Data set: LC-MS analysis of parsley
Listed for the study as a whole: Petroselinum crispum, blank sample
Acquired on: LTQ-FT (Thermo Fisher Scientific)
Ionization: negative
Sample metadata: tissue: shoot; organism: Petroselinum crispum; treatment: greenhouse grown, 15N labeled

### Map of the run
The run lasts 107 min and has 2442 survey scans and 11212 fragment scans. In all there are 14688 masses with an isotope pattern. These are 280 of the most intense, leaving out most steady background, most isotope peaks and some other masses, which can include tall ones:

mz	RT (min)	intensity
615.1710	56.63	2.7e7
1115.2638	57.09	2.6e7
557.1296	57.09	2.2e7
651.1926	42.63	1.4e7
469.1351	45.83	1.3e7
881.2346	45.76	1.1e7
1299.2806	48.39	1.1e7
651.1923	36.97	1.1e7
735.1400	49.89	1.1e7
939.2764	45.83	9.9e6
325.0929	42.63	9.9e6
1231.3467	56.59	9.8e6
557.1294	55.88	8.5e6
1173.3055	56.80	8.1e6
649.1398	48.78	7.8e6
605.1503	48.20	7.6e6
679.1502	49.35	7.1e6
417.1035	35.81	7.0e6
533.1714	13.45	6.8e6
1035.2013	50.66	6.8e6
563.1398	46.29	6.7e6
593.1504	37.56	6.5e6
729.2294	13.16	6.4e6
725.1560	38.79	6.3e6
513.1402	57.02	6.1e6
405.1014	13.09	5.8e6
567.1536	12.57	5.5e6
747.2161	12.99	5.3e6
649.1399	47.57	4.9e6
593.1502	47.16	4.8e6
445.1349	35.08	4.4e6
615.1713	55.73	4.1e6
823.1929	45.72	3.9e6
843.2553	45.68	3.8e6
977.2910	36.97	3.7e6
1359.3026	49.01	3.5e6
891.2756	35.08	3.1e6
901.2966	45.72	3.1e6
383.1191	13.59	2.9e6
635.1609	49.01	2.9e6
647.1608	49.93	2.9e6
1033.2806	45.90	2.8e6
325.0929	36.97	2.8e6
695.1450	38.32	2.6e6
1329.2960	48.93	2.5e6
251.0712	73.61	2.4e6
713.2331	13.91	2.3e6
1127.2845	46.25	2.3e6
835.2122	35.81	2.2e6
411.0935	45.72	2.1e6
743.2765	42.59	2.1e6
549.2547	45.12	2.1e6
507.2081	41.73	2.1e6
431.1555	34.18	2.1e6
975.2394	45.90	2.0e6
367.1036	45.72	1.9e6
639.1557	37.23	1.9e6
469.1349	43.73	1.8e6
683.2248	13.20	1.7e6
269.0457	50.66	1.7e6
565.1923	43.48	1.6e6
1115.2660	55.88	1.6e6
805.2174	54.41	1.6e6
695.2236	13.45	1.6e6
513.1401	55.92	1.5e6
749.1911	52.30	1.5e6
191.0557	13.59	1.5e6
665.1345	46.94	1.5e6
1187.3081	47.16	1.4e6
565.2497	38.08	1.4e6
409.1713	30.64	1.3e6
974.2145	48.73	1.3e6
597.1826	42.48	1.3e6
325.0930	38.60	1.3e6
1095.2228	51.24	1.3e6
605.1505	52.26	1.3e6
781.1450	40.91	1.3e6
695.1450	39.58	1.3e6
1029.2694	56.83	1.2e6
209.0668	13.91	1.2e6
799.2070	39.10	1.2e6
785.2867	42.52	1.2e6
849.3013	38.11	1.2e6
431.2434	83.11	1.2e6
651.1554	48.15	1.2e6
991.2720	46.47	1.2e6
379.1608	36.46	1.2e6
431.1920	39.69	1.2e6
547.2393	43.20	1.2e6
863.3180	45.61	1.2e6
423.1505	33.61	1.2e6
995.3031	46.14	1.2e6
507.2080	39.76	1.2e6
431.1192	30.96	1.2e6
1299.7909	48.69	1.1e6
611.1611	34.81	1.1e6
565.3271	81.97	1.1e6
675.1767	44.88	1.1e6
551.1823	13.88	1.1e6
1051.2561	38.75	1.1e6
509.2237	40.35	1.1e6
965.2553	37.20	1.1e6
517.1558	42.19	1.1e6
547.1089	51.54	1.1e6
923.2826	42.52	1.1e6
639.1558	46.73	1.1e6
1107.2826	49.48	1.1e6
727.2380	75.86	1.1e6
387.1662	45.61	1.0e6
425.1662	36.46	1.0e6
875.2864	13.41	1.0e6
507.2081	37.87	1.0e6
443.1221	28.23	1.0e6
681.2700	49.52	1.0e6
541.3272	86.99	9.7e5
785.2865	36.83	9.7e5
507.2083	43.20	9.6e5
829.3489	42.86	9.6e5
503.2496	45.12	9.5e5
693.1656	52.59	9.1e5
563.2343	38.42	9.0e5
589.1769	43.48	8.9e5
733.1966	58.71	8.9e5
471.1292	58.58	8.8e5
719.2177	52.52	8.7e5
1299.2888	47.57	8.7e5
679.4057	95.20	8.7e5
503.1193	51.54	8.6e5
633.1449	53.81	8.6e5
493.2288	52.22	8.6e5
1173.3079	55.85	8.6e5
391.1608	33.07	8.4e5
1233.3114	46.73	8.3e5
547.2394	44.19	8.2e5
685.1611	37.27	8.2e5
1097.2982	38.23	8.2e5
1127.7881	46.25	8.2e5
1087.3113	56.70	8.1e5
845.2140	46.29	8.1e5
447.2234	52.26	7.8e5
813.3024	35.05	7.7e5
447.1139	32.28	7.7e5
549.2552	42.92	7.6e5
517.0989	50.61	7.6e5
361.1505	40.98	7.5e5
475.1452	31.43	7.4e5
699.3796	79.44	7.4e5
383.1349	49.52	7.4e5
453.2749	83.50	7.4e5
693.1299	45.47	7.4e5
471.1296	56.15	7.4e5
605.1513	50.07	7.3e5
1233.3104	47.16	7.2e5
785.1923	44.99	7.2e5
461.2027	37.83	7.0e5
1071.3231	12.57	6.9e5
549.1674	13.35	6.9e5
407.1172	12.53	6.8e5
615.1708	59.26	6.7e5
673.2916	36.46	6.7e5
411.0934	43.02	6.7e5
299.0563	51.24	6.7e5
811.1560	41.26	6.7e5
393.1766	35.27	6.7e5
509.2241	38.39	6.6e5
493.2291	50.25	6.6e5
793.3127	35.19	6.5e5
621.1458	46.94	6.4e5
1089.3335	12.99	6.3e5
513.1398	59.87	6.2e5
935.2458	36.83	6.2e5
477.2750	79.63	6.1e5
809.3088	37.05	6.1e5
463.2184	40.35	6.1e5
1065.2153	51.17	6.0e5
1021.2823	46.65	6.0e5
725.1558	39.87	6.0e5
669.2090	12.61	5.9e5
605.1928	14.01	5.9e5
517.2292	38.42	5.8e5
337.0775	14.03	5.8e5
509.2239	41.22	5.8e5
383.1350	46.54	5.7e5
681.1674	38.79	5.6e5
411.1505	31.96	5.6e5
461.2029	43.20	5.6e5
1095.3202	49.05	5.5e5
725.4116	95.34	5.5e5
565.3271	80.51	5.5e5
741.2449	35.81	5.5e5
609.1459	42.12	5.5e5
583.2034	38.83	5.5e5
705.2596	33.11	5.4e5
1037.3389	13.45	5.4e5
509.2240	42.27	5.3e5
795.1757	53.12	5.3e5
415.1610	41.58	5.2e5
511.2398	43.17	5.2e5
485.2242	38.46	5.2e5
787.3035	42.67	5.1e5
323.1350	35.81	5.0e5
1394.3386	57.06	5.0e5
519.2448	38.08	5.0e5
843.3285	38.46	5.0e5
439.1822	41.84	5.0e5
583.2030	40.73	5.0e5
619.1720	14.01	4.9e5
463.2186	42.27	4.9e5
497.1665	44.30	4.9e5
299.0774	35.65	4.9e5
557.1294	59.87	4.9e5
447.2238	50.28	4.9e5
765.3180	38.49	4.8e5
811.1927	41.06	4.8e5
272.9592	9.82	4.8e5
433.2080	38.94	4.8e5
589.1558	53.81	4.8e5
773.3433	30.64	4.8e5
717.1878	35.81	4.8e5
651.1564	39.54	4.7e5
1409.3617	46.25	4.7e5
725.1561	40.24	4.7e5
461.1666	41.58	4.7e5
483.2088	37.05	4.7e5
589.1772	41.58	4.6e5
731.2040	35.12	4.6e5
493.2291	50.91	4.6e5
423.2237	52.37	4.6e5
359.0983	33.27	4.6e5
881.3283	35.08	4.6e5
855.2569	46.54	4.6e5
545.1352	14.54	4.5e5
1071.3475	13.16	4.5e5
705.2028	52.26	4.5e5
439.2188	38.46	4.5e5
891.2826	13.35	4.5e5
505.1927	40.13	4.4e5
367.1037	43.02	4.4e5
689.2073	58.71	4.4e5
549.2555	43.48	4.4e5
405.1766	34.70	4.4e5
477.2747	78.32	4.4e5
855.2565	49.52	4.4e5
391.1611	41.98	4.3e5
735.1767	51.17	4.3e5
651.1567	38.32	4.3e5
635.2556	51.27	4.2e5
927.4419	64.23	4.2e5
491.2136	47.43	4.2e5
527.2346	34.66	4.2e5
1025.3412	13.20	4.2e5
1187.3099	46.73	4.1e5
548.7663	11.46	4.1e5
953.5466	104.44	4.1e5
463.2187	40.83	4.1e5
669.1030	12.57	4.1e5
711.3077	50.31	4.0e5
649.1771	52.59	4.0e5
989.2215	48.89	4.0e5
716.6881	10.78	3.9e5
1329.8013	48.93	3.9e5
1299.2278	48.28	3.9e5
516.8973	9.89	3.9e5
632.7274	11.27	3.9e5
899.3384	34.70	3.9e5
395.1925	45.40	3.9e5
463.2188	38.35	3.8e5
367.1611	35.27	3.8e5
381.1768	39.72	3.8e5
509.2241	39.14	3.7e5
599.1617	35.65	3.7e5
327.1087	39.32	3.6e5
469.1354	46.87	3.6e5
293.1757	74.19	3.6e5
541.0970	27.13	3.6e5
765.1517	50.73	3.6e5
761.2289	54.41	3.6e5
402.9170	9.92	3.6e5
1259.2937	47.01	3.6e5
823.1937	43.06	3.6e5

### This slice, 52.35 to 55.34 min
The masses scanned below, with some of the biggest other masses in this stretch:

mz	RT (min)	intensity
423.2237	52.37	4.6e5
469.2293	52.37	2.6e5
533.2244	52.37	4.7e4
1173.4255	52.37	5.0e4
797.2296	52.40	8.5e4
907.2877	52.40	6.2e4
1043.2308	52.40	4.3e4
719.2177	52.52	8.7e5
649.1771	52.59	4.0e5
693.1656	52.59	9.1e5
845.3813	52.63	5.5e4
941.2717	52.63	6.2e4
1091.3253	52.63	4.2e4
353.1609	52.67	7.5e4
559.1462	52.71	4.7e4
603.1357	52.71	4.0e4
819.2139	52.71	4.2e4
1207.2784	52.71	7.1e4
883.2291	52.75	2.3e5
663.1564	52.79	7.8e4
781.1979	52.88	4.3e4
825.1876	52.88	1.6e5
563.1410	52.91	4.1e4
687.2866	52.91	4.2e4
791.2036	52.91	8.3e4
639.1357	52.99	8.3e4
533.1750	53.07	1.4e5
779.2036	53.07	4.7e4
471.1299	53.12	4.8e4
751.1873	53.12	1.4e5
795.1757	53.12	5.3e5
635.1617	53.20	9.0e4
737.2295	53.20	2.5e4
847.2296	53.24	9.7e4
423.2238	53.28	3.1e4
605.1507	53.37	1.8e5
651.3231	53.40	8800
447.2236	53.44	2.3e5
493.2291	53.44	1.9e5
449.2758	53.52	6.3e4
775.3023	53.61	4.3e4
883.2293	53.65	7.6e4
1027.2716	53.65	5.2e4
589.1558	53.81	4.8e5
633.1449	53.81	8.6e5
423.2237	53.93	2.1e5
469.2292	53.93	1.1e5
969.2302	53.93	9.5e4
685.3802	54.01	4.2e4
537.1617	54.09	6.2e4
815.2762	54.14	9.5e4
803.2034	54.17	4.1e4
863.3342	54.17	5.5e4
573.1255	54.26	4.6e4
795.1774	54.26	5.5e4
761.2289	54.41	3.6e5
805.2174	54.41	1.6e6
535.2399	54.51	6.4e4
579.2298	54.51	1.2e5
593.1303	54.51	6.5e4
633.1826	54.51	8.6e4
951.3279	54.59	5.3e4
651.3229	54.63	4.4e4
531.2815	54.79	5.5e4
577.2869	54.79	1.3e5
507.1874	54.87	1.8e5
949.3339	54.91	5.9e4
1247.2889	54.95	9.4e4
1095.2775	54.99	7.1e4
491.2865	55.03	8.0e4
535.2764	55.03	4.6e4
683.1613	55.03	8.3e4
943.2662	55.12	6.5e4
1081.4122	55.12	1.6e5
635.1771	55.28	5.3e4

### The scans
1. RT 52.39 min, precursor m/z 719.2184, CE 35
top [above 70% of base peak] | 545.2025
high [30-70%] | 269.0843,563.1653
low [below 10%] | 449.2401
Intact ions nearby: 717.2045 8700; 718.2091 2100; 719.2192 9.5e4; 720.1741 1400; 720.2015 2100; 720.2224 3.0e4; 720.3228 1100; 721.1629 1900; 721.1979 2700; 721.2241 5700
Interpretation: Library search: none. Formula candidates: C26H45N2O17P2-, score 0.11.

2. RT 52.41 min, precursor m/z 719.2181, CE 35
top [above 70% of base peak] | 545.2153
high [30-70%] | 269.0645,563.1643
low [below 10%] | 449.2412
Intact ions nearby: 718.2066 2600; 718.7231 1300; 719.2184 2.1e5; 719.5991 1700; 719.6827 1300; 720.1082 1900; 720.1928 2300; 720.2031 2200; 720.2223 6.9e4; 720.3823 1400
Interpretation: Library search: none. Formula candidates: C38H41O10P2-, score 0.44.

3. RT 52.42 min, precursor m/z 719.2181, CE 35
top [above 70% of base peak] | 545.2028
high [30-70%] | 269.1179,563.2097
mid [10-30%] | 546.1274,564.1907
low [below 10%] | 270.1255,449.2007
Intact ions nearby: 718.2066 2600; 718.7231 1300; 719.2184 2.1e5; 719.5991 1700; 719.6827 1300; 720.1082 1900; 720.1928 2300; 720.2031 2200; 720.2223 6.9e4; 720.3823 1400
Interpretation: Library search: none. Formula candidates: C28H40N4O16P-, score 0.08.

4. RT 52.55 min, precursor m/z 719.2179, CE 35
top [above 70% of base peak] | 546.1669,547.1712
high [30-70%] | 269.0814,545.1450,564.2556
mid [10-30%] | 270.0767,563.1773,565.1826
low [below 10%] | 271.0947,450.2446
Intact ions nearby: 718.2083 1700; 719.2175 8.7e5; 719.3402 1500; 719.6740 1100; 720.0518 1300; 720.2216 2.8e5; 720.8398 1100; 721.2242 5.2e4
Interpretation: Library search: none. Formula candidates: C28H40N4O16P-, score 0.09.

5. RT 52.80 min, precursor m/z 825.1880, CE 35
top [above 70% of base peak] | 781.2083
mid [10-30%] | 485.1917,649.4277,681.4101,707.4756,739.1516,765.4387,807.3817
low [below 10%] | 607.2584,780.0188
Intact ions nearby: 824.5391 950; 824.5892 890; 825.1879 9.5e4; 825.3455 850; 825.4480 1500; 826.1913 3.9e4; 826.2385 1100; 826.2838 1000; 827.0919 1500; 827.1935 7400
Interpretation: Tentative composition C39H37O20-.

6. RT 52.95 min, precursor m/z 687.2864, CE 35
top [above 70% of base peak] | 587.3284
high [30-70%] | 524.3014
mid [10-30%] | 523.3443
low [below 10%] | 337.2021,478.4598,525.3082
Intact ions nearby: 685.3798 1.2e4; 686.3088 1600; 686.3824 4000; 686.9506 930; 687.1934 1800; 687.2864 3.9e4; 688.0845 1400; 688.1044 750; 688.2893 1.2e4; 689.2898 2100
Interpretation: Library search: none. Formula candidates: C27H52N4O10PS2-, score 0.24.

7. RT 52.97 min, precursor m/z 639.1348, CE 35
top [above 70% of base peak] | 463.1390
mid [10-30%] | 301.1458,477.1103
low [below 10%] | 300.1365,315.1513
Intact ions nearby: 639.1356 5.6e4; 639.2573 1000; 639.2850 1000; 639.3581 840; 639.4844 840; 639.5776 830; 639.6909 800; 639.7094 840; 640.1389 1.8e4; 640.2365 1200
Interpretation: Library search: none. Formula candidates: C24H32O18P-, score 0.31.

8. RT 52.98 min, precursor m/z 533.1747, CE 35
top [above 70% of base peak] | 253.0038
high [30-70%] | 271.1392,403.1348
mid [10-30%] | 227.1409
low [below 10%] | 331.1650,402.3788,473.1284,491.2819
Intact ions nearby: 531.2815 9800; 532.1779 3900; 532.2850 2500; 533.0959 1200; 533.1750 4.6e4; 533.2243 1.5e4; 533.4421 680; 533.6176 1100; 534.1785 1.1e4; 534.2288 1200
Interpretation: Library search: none. Formula candidates: C18H34N2O14P-, score 0.18.

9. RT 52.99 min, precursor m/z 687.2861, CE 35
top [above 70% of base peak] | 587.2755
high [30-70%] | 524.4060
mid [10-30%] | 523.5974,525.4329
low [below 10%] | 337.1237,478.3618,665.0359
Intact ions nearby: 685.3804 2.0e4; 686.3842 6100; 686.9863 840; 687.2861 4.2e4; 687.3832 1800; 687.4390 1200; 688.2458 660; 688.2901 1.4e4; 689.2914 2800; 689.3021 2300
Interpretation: Tentative composition C32H47O16-.

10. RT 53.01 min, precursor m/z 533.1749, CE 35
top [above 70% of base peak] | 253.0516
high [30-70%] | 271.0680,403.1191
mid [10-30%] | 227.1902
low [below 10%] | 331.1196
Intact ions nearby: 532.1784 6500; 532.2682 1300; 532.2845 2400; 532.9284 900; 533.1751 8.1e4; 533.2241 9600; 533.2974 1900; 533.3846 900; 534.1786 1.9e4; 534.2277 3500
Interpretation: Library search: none. Formula candidates: C29H29N2O6S-, score 0.20; C20H29N4O13-, score 0.09; C17H33N4O13S-, score 0.08.

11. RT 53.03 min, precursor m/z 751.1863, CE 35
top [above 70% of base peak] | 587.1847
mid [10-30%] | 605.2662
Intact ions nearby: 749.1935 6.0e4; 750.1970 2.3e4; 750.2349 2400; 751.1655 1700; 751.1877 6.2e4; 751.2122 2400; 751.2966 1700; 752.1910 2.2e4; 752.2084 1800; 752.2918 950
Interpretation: Composition C37H35O17-; not identified further. A better scan would help confirm this. Much of the strong signal is not assigned to this ion.

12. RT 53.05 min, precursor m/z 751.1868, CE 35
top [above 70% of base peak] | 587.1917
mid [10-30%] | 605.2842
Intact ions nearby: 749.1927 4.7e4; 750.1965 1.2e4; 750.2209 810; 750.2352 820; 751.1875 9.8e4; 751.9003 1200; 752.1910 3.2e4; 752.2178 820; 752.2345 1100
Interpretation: Composition C37H35O17-; not identified further. A better scan would help confirm this.
Assigned peaks: m/z 587.1917 C33H31O10- (loss of C4H4O7)

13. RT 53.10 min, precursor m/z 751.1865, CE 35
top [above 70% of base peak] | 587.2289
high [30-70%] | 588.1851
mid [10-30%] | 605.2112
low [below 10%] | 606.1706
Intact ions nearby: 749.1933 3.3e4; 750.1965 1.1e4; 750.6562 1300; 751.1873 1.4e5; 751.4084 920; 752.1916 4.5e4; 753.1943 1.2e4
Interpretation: Composition C37H35O17-; not identified further. A better scan would help confirm this.

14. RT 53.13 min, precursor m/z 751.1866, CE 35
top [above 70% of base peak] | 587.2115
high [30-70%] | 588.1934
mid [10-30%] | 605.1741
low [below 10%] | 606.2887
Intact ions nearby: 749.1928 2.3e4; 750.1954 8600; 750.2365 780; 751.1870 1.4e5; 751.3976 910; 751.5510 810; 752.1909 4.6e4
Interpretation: Composition C37H35O17-; not identified further. A better scan would help confirm this. Much of the strong signal is not assigned to this ion.

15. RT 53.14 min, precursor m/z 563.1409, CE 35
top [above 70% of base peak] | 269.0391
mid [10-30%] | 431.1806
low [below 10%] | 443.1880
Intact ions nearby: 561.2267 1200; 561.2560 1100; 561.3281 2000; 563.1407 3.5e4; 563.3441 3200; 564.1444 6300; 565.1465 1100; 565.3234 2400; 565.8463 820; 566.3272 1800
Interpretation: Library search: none. Formula candidates: C18H33N2O14P2-, score 0.40.

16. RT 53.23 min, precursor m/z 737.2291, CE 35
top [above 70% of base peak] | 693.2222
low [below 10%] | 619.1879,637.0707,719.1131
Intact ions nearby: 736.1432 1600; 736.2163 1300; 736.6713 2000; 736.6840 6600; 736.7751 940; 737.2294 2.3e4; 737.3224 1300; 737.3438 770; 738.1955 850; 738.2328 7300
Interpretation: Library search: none. Formula candidates: C42H36F3N2O5S-, score 0.11.

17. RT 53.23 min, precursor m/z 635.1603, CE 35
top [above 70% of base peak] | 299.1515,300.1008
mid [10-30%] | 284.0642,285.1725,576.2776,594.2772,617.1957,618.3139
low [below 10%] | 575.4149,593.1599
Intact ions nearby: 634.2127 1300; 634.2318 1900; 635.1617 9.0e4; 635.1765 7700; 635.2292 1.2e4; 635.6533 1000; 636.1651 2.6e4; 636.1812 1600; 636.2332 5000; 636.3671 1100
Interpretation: Tentative composition C29H31O16-.
Assigned peaks: m/z 300.1008 C17H16O5-• | m/z 299.1515 C15H23O6-

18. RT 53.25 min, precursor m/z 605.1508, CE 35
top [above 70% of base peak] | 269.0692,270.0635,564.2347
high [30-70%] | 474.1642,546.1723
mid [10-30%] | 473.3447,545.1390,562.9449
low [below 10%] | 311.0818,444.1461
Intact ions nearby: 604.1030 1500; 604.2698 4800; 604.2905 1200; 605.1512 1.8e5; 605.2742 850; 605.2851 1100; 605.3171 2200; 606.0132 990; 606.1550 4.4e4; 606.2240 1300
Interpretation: Tentative composition C28H29O15-. A better scan would help confirm this. Much of the strong signal is not assigned to this ion.

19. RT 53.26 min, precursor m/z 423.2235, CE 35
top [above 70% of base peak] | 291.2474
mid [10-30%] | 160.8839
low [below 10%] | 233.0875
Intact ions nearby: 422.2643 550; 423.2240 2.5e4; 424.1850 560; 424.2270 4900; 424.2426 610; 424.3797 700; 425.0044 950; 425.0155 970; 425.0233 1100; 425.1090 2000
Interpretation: Tentative composition C19H35O10-. A better scan would help confirm this. Much of the strong signal is not assigned to this ion.

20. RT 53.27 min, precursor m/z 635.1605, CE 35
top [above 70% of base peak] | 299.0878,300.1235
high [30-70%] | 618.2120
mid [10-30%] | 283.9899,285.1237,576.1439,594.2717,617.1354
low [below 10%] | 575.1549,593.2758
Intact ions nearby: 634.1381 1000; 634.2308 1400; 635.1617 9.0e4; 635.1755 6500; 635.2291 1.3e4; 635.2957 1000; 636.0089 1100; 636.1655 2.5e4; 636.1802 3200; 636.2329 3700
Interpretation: Tentative composition C29H31O16-.

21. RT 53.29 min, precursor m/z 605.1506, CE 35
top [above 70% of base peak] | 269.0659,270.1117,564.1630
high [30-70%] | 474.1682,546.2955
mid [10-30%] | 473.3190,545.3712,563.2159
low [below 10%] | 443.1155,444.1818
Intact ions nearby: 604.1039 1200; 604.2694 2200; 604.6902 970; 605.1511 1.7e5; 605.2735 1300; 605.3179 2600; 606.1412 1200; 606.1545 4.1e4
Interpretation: Tentative composition C28H29O15-. A better scan would help confirm this. Much of the strong signal is not assigned to this ion.

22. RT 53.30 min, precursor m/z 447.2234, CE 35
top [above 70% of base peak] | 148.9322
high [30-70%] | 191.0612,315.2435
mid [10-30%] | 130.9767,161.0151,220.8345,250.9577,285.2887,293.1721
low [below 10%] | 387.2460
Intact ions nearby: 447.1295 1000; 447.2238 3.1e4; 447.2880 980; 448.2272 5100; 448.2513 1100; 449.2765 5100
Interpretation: Tentative composition C21H35O10-. A better scan would help confirm this. Much of the strong signal is not assigned to this ion.

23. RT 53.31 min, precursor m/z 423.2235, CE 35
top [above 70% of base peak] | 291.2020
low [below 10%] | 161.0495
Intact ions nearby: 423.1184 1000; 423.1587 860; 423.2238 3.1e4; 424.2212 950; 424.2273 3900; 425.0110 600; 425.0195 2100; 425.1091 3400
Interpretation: Tentative composition C19H35O10-. A better scan would help confirm this.

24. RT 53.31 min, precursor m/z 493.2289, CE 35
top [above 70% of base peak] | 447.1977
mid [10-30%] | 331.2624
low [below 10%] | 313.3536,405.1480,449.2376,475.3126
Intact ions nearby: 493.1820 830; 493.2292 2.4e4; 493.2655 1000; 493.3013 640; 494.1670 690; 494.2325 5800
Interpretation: Tentative composition C22H37O12-. Another ion of the same compound would help confirm this. Much of the strong signal is not assigned to this ion.

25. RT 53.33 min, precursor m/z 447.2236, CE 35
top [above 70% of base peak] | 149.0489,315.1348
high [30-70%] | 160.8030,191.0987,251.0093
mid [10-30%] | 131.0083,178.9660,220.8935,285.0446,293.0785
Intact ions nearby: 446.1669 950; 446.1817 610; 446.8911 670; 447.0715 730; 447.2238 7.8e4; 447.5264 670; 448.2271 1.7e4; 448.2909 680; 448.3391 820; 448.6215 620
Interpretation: Tentative composition C21H35O10-. A better scan would help confirm this. Much of the strong signal is not assigned to this ion.

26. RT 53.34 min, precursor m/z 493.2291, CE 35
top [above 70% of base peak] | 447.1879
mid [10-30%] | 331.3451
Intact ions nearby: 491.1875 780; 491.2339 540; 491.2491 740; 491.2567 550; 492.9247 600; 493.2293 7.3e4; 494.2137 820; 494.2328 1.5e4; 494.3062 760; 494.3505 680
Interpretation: Tentative composition C22H37O12-. Another ion of the same compound would help confirm this.
Assigned peaks: m/z 447.1879 C20H31O11- (loss of C2H6O)

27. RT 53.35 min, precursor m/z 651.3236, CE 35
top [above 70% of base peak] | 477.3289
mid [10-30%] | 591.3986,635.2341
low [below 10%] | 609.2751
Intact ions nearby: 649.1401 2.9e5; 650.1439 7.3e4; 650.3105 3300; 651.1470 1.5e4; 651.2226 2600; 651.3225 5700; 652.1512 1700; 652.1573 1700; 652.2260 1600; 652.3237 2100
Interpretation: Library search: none. Formula candidates: C38H46F3N2O2S-, score 0.34. The spectrum may be mixed.

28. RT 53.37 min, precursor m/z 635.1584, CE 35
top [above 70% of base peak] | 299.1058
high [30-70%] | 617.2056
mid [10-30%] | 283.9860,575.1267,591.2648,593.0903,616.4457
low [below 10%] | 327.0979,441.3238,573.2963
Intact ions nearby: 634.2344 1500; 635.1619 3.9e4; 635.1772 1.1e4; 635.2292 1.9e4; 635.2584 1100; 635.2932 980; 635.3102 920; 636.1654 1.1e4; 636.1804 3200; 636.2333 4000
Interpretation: Tentative composition C29H31O16-. A better scan would help confirm this.

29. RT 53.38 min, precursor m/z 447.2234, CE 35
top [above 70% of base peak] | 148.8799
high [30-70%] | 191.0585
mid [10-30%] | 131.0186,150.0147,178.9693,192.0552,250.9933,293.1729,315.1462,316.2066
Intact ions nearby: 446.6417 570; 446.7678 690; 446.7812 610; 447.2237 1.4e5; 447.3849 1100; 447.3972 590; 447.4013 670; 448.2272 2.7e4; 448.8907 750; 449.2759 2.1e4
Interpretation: Tentative composition C21H35O10-. A better scan would help confirm this. Much of the strong signal is not assigned to this ion.

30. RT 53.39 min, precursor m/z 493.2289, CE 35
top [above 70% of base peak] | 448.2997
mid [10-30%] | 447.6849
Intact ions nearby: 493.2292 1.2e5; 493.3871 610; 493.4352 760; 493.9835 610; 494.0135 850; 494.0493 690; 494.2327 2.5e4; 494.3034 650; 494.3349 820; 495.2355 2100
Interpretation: Tentative composition C22H37O12-. Another ion of the same compound would help confirm this. Much of the strong signal is not assigned to this ion.

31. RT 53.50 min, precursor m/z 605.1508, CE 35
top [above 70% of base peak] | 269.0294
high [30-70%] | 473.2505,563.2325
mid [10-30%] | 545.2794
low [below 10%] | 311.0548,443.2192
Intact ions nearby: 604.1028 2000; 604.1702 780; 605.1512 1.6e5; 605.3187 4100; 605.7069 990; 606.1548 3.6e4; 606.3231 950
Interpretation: Tentative composition C28H29O15-. A better scan would help confirm this. Much of the strong signal is not assigned to this ion.

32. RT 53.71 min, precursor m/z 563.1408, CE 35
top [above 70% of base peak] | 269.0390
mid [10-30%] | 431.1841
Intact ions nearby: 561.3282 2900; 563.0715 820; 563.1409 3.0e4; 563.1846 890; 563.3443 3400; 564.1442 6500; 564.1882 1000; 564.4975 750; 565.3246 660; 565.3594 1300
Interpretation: Tentatively Apiin, O=c1cc(-c2ccc(O)cc2)oc2cc(OC3OC(CO)C(O)C(O)C3OC3OCC(O)(CO)C3O)cc(O)c12 or a related isomer (C26H28O14, [M-H]-).
Chance of each structure for C26H28O14 [M-H]-: Apiin, O=c1cc(-c2ccc(O)cc2)oc2cc(OC3OC(CO)C(O)C(O)C3OC3OCC(O)(CO)C3O)cc(O)c12 0.10 | something else 0.90

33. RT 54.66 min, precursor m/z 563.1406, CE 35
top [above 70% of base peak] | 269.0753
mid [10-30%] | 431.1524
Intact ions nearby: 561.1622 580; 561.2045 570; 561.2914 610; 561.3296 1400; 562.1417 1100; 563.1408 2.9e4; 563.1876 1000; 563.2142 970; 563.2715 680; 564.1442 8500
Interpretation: Tentative composition C26H27O14-. Another ion of the same compound would help confirm this. Much of the strong signal is not assigned to this ion.

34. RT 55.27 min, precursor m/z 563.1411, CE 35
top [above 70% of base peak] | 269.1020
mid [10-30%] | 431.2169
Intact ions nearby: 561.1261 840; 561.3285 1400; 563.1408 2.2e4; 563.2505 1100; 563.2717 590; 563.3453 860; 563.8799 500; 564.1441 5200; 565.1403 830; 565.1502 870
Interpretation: Composition C26H27O14-; not identified further.
Assigned peaks: m/z 269.1020 C13H17O6-

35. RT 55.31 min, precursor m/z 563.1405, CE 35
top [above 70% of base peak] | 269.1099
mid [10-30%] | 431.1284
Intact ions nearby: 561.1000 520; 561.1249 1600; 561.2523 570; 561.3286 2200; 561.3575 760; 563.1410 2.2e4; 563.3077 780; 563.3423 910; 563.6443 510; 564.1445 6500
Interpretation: Tentative composition C26H27O14-. A better scan would help confirm this. Much of the strong signal is not assigned to this ion.

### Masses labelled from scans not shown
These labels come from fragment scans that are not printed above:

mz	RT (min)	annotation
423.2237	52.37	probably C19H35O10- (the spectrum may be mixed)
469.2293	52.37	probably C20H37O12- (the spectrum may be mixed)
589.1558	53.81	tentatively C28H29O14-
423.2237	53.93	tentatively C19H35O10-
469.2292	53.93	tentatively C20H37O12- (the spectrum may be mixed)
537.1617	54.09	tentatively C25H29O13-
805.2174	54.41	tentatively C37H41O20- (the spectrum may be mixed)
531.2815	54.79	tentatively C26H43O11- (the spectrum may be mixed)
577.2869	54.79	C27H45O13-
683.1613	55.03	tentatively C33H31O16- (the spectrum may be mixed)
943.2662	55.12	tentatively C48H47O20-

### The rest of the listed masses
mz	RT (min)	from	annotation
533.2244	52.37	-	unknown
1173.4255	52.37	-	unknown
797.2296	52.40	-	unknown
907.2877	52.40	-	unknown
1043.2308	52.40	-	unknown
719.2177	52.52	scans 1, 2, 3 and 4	unknown
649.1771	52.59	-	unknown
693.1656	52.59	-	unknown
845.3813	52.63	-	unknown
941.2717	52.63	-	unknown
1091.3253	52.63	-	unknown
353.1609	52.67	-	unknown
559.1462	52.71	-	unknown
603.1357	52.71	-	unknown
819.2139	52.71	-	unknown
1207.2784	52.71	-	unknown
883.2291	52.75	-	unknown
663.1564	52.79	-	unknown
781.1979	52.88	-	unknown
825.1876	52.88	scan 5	tentatively C39H37O20-
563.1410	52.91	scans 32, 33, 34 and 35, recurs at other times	tentatively Apiin or an isomer, C26H28O14 [M-H]- (perhaps background, or a peak's tail)
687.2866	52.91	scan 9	tentatively C32H47O16-
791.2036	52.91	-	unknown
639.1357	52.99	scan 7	unknown
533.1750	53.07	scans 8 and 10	unknown
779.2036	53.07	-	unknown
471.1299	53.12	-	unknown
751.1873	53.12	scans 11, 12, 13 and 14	probably C37H35O17- (the spectrum may be mixed)
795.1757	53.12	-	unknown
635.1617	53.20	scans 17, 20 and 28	tentatively C29H31O16-
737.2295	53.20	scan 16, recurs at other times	unknown (perhaps background, or a peak's tail)
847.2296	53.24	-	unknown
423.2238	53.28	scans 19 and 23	tentatively C19H35O10- (the spectrum may be mixed)
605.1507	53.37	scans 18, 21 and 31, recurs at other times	tentatively C28H29O15- (the spectrum may be mixed) (perhaps background, or a peak's tail)
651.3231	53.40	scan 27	unknown
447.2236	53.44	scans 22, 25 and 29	tentatively C21H35O10- (the spectrum may be mixed)
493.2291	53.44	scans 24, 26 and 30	tentatively C22H37O12- (the spectrum may be mixed)
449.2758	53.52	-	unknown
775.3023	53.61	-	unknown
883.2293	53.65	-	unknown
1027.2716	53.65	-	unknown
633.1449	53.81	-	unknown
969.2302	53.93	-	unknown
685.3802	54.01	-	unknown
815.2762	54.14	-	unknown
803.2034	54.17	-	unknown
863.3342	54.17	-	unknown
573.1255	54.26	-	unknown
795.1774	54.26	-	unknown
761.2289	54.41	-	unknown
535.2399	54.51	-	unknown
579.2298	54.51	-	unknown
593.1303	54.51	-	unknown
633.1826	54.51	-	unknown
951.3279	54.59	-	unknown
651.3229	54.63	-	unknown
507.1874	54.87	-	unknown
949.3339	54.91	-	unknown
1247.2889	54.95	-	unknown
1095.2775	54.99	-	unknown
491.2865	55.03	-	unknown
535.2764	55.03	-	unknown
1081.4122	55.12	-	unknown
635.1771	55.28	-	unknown